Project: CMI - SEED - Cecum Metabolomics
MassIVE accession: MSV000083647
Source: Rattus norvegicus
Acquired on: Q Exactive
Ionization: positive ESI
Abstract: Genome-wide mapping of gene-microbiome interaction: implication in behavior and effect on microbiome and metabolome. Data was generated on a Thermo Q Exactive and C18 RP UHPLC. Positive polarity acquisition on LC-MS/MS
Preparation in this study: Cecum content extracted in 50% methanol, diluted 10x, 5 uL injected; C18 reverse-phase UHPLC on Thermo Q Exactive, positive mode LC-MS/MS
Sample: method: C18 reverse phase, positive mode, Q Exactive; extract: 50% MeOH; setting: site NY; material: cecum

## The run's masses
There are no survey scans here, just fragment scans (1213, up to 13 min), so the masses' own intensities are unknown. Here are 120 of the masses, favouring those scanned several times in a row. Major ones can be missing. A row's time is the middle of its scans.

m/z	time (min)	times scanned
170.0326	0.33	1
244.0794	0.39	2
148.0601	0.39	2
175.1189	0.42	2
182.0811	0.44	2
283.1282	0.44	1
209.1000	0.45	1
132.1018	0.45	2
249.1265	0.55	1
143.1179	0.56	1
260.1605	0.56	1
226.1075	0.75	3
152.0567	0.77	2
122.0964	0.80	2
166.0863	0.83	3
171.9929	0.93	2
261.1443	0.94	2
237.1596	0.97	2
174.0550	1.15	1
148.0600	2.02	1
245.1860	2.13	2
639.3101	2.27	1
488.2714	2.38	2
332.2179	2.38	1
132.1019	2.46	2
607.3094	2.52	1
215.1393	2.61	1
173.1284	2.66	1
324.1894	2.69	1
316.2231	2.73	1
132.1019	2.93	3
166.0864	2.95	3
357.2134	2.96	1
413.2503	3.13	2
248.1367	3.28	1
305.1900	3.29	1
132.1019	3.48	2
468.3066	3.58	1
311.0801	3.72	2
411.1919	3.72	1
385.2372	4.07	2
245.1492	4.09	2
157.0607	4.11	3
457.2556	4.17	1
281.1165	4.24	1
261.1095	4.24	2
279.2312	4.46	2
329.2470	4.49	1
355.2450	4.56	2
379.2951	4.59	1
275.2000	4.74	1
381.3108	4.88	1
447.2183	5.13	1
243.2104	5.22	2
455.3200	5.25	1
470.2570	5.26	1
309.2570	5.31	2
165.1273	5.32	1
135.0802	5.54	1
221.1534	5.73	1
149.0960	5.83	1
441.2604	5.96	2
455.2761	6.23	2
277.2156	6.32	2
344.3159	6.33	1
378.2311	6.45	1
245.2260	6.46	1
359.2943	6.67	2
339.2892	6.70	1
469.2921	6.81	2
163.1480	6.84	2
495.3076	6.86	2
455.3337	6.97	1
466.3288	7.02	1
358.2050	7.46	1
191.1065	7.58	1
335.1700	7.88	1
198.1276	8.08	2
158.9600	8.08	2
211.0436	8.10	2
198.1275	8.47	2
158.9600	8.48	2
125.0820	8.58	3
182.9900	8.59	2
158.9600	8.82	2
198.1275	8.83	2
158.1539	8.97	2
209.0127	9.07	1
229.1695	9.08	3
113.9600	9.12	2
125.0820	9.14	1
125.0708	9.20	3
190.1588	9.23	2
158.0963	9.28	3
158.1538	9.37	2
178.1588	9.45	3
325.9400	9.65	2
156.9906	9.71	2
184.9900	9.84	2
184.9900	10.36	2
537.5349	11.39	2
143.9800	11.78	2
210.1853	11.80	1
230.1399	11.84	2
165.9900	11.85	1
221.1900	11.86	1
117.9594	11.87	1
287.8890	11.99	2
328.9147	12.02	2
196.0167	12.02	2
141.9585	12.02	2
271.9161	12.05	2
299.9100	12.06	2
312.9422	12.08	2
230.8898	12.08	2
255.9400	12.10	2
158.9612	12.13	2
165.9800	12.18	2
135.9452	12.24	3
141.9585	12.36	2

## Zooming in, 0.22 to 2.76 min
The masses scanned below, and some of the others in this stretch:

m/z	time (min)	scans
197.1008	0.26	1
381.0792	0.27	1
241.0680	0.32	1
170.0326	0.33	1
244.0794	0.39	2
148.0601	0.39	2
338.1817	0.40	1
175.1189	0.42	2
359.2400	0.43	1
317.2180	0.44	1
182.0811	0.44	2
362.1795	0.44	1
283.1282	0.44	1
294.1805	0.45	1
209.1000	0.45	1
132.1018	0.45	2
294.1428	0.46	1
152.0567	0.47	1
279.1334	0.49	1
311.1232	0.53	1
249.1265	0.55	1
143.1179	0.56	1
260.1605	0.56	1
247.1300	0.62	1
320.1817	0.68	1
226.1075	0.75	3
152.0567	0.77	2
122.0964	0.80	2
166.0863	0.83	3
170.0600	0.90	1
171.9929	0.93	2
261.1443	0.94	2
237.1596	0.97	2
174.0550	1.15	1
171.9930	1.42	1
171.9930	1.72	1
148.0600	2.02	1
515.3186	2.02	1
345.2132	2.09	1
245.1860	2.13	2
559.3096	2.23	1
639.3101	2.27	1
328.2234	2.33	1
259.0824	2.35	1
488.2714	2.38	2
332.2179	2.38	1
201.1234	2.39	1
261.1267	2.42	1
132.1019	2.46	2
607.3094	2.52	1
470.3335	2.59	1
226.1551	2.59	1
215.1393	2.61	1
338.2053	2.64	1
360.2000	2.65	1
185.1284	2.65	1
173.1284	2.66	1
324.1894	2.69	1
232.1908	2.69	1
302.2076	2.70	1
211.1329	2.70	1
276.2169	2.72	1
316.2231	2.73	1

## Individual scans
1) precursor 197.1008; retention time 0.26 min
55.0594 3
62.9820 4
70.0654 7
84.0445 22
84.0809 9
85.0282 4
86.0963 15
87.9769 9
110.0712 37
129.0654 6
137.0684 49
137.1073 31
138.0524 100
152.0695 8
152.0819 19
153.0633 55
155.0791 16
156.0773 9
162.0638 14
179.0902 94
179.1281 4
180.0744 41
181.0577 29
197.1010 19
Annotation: C6H14N4O2, [M+Na]+: Arginine or an isomer (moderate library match). N=C(N)NCCCC(N)C(=O)O. Compound class: Carboxylic acids and derivatives.
Peak formulas, by exact mass:
110.0712 C5H8N3+
137.0684 C5H10N2NaO+ loss of CH4N2O
138.0524 C5H9NNaO2+ loss of CH5N3
155.0791 C5H12N2NaO2+ loss of CH2N2
156.0773 C6H10N3O2+
179.0902 C6H12N4NaO+ loss of H2O
180.0744 C6H11N3NaO2+ loss of NH3
197.1010 precursor

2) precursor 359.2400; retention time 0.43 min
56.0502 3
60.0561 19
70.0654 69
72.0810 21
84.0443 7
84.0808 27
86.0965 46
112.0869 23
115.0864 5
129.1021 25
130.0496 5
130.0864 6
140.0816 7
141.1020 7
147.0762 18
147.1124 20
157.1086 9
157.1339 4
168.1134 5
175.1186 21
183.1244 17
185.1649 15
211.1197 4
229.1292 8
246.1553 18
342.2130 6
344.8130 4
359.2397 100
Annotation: C15H31N6O4+; most likely C15H30N6O4 as [M+H]+. No structure assigned. Likely class: Polypeptides.
Peak formulas, by exact mass:
56.0502 C3H6N+
70.0654 C4H8N+
72.0810 C4H10N+
84.0443 C4H6NO+
84.0808 C5H10N+
86.0965 C5H12N+
112.0869 C5H10N3+
115.0864 C5H11N2O+
129.1021 C6H13N2O+
130.0496 C5H8NO3+
130.0864 C6H12NO2+
140.0816 C6H10N3O+
141.1020 C7H13N2O+
147.0762 C5H11N2O3+
147.1124 C6H15N2O2+
157.1086 C6H13N4O+
157.1339 C8H17N2O+
168.1134 C8H14N3O+
175.1186 C6H15N4O2+
183.1244 C8H15N4O+
185.1649 C10H21N2O+
211.1197 C9H15N4O2+
229.1292 C9H17N4O3+
246.1553 C9H20N5O3+
342.2130 C15H28N5O4+ loss of NH3
359.2397 precursor

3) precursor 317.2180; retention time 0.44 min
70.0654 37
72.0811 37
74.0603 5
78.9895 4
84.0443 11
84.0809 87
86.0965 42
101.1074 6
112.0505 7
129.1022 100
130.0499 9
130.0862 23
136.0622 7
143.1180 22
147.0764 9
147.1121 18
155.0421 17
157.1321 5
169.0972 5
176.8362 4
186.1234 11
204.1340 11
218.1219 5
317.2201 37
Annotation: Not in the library, but it fragments like isoleucylisoleucyllysine (CCC(C)C(N)C(=O)NC(C(=O)NC(CCCCN)C(=O)O)C(C)CC) offset by -56.0626 = -C4H8. That gives C14H28N4O4 ([M+H]+). The scaffold is a hypothesis.
Peak formulas, by exact mass:
70.0654 C4H8N+
72.0811 C4H10N+
74.0603 C3H8NO+
84.0443 C4H6NO+
84.0809 C5H10N+
86.0965 C5H12N+
101.1074 C5H13N2+
129.1022 C6H13N2O+
130.0499 C5H8NO3+
130.0862 C6H12NO2+
143.1180 C7H15N2O+
147.1121 C6H15N2O2+
186.1234 C8H16N3O2+
204.1340 C8H18N3O3+
317.2201 precursor

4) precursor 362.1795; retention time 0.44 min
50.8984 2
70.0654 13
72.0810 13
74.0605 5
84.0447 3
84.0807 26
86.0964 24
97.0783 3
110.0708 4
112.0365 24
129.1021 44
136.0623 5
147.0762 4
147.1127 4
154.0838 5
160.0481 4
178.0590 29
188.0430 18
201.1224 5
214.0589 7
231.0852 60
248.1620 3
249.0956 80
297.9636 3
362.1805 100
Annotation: C15H25N5NaO4+; most likely C15H25N5O4 as [M+Na]+. No structure assigned. Likely class: Polypeptides.
Chance of each structure for C15H25N5O4 [M+Na]+:
CCC(C)C(NC(=O)C(Cc1cnc[nH]1)NC(=O)C(C)N)C(=O)O: 0.06
CC(C)CC(NC(=O)C(Cc1cnc[nH]1)NC(=O)C(C)N)C(=O)O: 0.04
none of these: 0.90
Peak formulas, by exact mass:
70.0654 C4H8N+
72.0810 C4H10N+
74.0605 C3H8NO+
84.0447 C4H6NO+
84.0807 C5H10N+
86.0964 C5H12N+
110.0708 C5H8N3+
112.0365 C3H7NNaO2+
129.1021 C6H13N2O+
136.0623 C5H6N5+
147.0762 C5H11N2O3+
147.1127 C6H15N2O2+
154.0838 C6H13NNaO2+
160.0481 C6H7N3NaO+
178.0590 C6H9N3NaO2+
188.0430 C7H7N3NaO2+
201.1224 C9H17N2O3+
214.0589 C9H9N3NaO2+
231.0852 C9H12N4NaO2+
248.1620 C13H23NNaO2+
249.0956 C9H14N4NaO3+
362.1805 precursor

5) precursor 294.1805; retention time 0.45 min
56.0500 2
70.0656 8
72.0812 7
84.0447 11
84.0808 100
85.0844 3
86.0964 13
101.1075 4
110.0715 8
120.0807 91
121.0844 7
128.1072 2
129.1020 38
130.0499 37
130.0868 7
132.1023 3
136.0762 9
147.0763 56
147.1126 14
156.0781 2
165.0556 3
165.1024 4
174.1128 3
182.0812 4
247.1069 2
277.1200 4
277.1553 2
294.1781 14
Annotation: The ion is C15H24N3O3+. Likely class: Carboxylic acids and derivatives.
Peak formulas, by exact mass:
70.0656 C4H8N+
72.0812 C4H10N+
84.0447 C4H6NO+
84.0808 C5H10N+
86.0964 C5H12N+
110.0715 C5H8N3+
120.0807 C8H10N+
129.1020 C6H13N2O+
130.0499 C5H8NO3+
130.0868 C6H12NO2+
136.0762 C8H10NO+
147.0763 C5H11N2O3+
147.1126 C6H15N2O2+
182.0812 C9H12NO3+
294.1781 precursor

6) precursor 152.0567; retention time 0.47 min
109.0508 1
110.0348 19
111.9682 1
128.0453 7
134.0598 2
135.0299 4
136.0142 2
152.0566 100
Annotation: The ion is C5H6N5O+. Likely class: Imidazopyrimidines.
Peak formulas, by exact mass:
109.0508 C4H5N4+ loss of HNCO
110.0348 C4H4N3O+ loss of CH2N2
135.0299 C5H3N4O+ loss of NH3
152.0566 precursor

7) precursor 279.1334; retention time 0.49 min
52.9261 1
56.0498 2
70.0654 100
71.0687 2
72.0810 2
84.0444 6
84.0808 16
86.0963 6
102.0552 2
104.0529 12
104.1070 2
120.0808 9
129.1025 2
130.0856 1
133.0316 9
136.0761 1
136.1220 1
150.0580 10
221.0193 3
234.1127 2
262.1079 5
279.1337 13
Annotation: C14H19N2O4+; most likely C14H18N2O4 as [M+H]+. No structure assigned. Likely class: Carboxylic acids and derivatives.
Chance of each structure for C14H18N2O4 [M+H]+:
prolyltyrosine, O=C(O)C(Cc1ccc(O)cc1)NC(=O)C1CCCN1: 0.59
none of these: 0.41
Peak formulas, by exact mass:
70.0654 C4H8N+
84.0444 C4H6NO+
84.0808 C5H10N+
86.0963 C5H12N+
120.0808 C8H10N+
262.1079 C14H16NO4+ loss of NH3
279.1337 precursor

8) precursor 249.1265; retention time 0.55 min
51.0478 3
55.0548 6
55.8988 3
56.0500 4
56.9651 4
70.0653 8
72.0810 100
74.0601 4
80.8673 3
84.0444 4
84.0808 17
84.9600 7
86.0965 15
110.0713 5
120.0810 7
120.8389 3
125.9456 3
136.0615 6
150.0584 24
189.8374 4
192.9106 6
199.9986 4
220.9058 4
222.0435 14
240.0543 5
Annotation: C10H20N2O3S, [M+H]+: C(CCSC)(NC(=O)C(N)C(C)C)C(=O)O or an isomer (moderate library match). Compound class: Organic acids and derivatives / Carboxylic acids and derivatives.
Peak formulas, by exact mass:
55.0548 C4H7+
56.0500 C3H6N+
70.0653 C4H8N+
72.0810 C4H10N+
84.0444 C4H6NO+
84.0808 C5H10N+
86.0965 C5H12N+
150.0584 C5H12NO2S+ loss of C5H9NO

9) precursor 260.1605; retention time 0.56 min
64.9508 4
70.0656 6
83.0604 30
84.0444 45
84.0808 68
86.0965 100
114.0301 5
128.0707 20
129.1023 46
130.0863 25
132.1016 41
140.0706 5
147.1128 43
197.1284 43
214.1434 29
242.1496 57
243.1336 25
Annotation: C11H22N3O4+; most likely C11H21N3O4 as [M+H]+. No structure assigned. Likely class: Carboxylic acids and derivatives.
Peak formulas, by exact mass:
70.0656 C4H8N+
83.0604 C4H7N2+
84.0444 C4H6NO+
84.0808 C5H10N+
86.0965 C5H12N+
114.0301 C3H4N3O2+
128.0707 C6H10NO2+
129.1023 C6H13N2O+
130.0863 C6H12NO2+
132.1016 C6H14NO2+
140.0706 C7H10NO2+
147.1128 C6H15N2O2+
197.1284 C10H17N2O2+ loss of CH5NO2
242.1496 C11H20N3O3+ loss of H2O
243.1336 C11H19N2O4+ loss of NH3

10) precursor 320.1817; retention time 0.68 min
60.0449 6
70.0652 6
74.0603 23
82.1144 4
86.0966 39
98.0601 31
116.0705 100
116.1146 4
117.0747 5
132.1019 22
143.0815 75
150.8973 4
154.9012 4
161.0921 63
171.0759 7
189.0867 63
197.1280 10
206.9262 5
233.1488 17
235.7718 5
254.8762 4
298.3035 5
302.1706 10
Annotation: C13H26N3O6+; most likely C13H25N3O6 as [M+H]+. No structure assigned. Likely class: Carboxylic acids and derivatives.
Chance of each structure for C13H25N3O6 [M+H]+:
Ser-Thr-Ile, CCC(C)C(NC(=O)C(NC(=O)C(N)CO)C(C)O)C(=O)O: 0.11
Ser-Thr-Leu, CC(C)CC(NC(=O)C(NC(=O)C(N)CO)C(C)O)C(=O)O: 0.10
none of these: 0.79
Peak formulas, by exact mass:
60.0449 C2H6NO+
70.0652 C4H8N+
74.0603 C3H8NO+
86.0966 C5H12N+
98.0601 C5H8NO+
116.0705 C5H10NO2+
132.1019 C6H14NO2+
143.0815 C6H11N2O2+
161.0921 C6H13N2O3+
171.0759 C7H11N2O3+
189.0867 C7H13N2O4+
197.1280 C10H17N2O2+
233.1488 C10H21N2O4+ loss of C3H5NO2
302.1706 C13H24N3O5+ loss of H2O

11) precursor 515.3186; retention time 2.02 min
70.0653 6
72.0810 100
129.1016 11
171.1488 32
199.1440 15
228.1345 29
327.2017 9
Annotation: C23H43N6O7+; most likely C23H42N6O7 as [M+H]+. No structure assigned.
Peak formulas, by exact mass:
70.0653 C4H8N+
72.0810 C4H10N+
129.1016 C6H13N2O+
171.1488 C9H19N2O+
199.1440 C10H19N2O2+
228.1345 C10H18N3O3+
327.2017 C15H27N4O4+

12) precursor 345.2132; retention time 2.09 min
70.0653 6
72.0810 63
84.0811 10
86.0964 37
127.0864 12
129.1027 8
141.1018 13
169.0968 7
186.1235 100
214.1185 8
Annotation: C15H29N4O5+; most likely C15H28N4O5 as [M+H]+. No structure assigned.
Chance of each structure for C15H28N4O5 [M+H]+:
Asn-Val-Ile, CCC(C)C(NC(=O)C(NC(=O)C(N)CC(N)=O)C(C)C)C(=O)O: 0.11
Asn-Val-Leu, CC(C)CC(NC(=O)C(NC(=O)C(N)CC(N)=O)C(C)C)C(=O)O: 0.05
none of these: 0.84
Peak formulas, by exact mass:
70.0653 C4H8N+
72.0810 C4H10N+
84.0811 C5H10N+
86.0964 C5H12N+
127.0864 C6H11N2O+
129.1027 C6H13N2O+
141.1018 C7H13N2O+
169.0968 C8H13N2O2+
186.1235 C8H16N3O2+
214.1185 C9H16N3O3+

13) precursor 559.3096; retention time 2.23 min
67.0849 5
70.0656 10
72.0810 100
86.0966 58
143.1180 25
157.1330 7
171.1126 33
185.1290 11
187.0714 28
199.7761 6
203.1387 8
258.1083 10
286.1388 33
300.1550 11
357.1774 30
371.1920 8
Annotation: C24H43N6O9+; most likely C24H42N6O9 as [M+H]+. No structure assigned.
Peak formulas, by exact mass:
70.0656 C4H8N+
72.0810 C4H10N+
86.0966 C5H12N+
143.1180 C7H15N2O+
157.1330 C8H17N2O+
171.1126 C8H15N2O2+
185.1290 C9H17N2O2+
187.0714 C7H11N2O4+
203.1387 C9H19N2O3+
258.1083 C10H16N3O5+
286.1388 C12H20N3O5+
300.1550 C13H22N3O5+
357.1774 C15H25N4O6+
371.1920 C16H27N4O6+

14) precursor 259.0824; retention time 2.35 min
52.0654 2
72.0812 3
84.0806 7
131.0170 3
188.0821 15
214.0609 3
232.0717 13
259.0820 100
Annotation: C12H11N4O3+; most likely C12H10N4O3 as [M+H]+. No structure assigned. Likely class: Pteridines and derivatives.
Chance of each structure for C12H10N4O3 [M+H]+:
8-methoxy-7-methyl-1H-benzo[g]pteridine-2,4-dione, COc1cc2nc3[nH]c(=O)[nH]c(=O)c3nc2cc1C: 0.09
11-hydroxylumichrome, Cc1cc2nc3[nH]c(=O)[nH]c(=O)c3nc2cc1CO: 0.07
none of these: 0.84
Peak formulas, by exact mass:
188.0821 C10H10N3O+ loss of C2HNO2
214.0609 C11H8N3O2+ loss of CH3NO
232.0717 C11H10N3O3+ loss of HCN
259.0820 precursor

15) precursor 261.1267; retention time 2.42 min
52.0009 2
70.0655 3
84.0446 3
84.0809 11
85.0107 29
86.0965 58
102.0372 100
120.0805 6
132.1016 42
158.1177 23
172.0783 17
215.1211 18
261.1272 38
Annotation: C11H21N2O3S+; most likely C11H20N2O3S as [M+H]+. No structure assigned. Likely class: Carboxylic acids and derivatives.
Peak formulas, by exact mass:
84.0809 C5H10N+
85.0107 C4H5S+
86.0965 C5H12N+
102.0372 C4H8NS+
120.0805 C8H10N+
132.1016 C6H14NO2+
158.1177 C8H16NO2+
172.0783 C8H14NOS+ loss of C3H7NO2
215.1211 C10H19N2OS+ loss of CH2O2
261.1272 precursor

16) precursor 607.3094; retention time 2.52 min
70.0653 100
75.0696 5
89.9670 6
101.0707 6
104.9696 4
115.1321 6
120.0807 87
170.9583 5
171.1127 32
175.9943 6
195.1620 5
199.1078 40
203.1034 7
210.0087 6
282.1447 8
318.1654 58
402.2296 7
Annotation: C28H43N6O9+; most likely C28H42N6O9 as [M+H]+. No structure assigned.
Chance of each structure for C28H42N6O9 [M+H]+:
CC(N)C(=O)NC(C)C(=O)NC(Cc1ccccc1)C(=O)N1CCCC1C(=O)NC(C(=O)NC(C(=O)O)C(C)O)C(C)O (in silico): 0.18
none of these: 0.82
Peak formulas, by exact mass:
70.0653 C4H8N+
101.0707 C4H9N2O+
120.0807 C8H10N+
171.1127 C8H15N2O2+
175.9943 C3H2N3O6+
199.1078 C9H15N2O3+
282.1447 C13H20N3O4+
318.1654 C13H24N3O6+

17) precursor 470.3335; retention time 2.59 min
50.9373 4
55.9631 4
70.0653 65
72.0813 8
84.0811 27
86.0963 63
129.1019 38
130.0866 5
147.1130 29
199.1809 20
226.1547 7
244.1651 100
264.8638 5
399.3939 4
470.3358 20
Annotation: C23H44N5O5+; most likely C23H43N5O5 as [M+H]+. No structure assigned. Likely class: Polypeptides.
Peak formulas, by exact mass:
70.0653 C4H8N+
72.0813 C4H10N+
84.0811 C5H10N+
86.0963 C5H12N+
129.1019 C6H13N2O+
130.0866 C6H12NO2+
147.1130 C6H15N2O2+
199.1809 C11H23N2O+
226.1547 C11H20N3O2+
244.1651 C11H22N3O3+
470.3358 precursor

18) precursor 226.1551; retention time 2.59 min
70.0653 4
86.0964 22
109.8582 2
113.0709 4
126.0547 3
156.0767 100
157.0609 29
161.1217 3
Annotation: The ion is C11H20N3O2+. Another ion of the same compound would help confirm this.
Peak formulas, by exact mass:
86.0964 C5H12N+
156.0767 C6H10N3O2+ loss of C5H10

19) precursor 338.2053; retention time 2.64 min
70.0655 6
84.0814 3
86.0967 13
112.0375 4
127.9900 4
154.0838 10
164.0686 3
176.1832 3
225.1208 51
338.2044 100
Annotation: C15H29N3NaO4+; most likely C15H29N3O4 as [M+Na]+. No structure assigned.
Peak formulas, by exact mass:
70.0655 C4H8N+
84.0814 C5H10N+
86.0967 C5H12N+
112.0375 C3H7NNaO2+
154.0838 C6H13NNaO2+
164.0686 C7H11NNaO2+
225.1208 C9H18N2NaO3+
338.2044 precursor

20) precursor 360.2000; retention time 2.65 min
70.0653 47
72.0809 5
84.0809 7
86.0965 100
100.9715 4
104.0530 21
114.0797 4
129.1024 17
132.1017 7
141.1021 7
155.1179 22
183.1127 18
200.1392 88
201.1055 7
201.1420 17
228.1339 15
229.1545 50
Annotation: Low-mass fragments fit 155.1179 C8H15N2O+, 141.1021 C7H13N2O+, 132.1017 C6H14NO2+, 129.1024 C6H13N2O+, 86.0965 C5H12N+, 84.0809 C5H10N+, 72.0809 C4H10N+, 70.0653 C4H8N+. Possible markers: 86.0965 (leucine or isoleucine immonium), 70.0653 (proline immonium).

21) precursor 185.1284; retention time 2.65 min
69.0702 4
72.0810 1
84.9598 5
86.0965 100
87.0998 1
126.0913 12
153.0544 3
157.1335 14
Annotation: The ion is C9H17N2O2+. Likely class: Carboxylic acids and derivatives.
Peak formulas, by exact mass:
86.0965 C5H12N+ loss of C4H5NO2
126.0913 C7H12NO+ loss of C2H5NO
157.1335 C8H17N2O+ loss of CO

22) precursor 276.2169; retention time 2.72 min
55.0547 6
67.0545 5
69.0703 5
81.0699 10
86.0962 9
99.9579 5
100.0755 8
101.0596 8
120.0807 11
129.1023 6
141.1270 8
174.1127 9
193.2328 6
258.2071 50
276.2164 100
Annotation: C14H30NO4+; most likely C14H29NO4 as [M+H]+. No structure assigned.
Peak formulas, by exact mass:
55.0547 C4H7+
67.0545 C5H7+
69.0703 C5H9+
81.0699 C6H9+
86.0962 C5H12N+
100.0755 C5H10NO+
101.0596 C5H9O2+
120.0807 C8H10N+
141.1270 C9H17O+
174.1127 C8H16NO3+
258.2071 C14H28NO3+ loss of H2O
276.2164 precursor

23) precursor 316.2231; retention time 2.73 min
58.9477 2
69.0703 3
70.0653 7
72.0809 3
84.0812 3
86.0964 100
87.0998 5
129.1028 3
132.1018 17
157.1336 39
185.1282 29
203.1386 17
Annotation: C15H30N3O4+; most likely C15H29N3O4 as [M+H]+. No structure assigned.
Chance of each structure for C15H29N3O4 [M+H]+:
Leu-Ala-Leu, CC(C)CC(N)C(=O)NC(C)C(=O)NC(CC(C)C)C(=O)O: 0.13
none of these: 0.87
Peak formulas, by exact mass:
70.0653 C4H8N+
86.0964 C5H12N+
132.1018 C6H14NO2+
157.1336 C8H17N2O+
185.1282 C9H17N2O2+
203.1386 C9H19N2O3+

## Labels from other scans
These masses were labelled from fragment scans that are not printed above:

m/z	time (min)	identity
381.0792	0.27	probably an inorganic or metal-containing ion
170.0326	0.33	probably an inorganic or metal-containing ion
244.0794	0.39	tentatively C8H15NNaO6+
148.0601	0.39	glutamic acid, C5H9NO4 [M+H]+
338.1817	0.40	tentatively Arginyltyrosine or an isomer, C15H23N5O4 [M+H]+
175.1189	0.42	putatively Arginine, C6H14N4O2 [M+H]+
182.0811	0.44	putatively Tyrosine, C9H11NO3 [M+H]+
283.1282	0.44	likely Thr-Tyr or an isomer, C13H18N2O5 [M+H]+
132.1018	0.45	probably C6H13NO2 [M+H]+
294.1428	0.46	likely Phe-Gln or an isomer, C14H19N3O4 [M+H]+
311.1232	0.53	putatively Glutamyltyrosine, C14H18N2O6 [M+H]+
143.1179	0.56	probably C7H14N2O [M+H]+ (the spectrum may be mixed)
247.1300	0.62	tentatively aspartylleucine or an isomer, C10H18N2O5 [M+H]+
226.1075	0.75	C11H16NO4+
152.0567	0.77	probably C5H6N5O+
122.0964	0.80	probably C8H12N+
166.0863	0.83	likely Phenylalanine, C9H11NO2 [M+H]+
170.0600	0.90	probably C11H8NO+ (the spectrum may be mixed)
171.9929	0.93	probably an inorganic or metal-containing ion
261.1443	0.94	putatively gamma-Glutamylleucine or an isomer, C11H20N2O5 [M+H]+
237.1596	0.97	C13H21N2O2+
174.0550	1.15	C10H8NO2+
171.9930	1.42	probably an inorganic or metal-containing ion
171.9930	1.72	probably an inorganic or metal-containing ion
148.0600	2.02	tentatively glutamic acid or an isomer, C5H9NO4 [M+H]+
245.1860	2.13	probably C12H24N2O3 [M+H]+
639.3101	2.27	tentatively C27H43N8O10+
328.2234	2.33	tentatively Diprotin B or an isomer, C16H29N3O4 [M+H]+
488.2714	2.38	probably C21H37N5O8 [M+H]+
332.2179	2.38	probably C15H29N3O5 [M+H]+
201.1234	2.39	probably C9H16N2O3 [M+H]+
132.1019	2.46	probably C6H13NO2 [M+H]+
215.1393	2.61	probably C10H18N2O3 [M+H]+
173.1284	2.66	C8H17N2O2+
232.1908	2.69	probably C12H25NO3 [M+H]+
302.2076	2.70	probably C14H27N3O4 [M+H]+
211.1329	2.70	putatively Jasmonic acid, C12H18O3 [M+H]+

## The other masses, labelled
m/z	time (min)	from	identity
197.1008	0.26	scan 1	tentatively Arginine or an isomer, C6H14N4O2 [M+Na]+
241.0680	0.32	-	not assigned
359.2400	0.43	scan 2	probably C15H30N6O4 [M+H]+
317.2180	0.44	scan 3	probably C14H28N4O4 [M+H]+
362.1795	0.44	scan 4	probably C15H25N5O4 [M+Na]+
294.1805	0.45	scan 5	C15H24N3O3+
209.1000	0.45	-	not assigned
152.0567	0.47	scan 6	C5H6N5O+
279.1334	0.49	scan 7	probably C14H18N2O4 [M+H]+
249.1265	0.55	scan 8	tentatively CSCCC(NC(=O)C(N)C(C)C)C(=O)O or an isomer, C10H20N2O3S [M+H]+
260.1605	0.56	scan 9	probably C11H21N3O4 [M+H]+
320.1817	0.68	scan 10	probably C13H25N3O6 [M+H]+
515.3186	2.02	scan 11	probably C23H42N6O7 [M+H]+
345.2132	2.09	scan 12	probably C15H28N4O5 [M+H]+
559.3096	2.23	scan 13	probably C24H42N6O9 [M+H]+
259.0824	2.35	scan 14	probably C12H10N4O3 [M+H]+
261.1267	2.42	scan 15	probably C11H20N2O3S [M+H]+
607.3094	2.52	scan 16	probably C28H42N6O9 [M+H]+
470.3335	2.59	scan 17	probably C23H43N5O5 [M+H]+
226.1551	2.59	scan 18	probably C11H20N3O2+
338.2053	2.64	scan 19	probably C15H29N3O4 [M+Na]+
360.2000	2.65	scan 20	not assigned
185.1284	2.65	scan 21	C9H17N2O2+
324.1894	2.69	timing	probably [M+Na]+ of the molecule that gives 302.2076 (C14H27N3O4)
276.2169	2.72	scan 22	probably C14H29NO4 [M+H]+
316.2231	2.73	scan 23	probably C15H29N3O4 [M+H]+

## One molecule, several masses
- At 2.70 min, 2 masses probably come from one molecule, C14H27N3O4: 302.2076 [M+H]+ and 324.1894 [M+Na]+.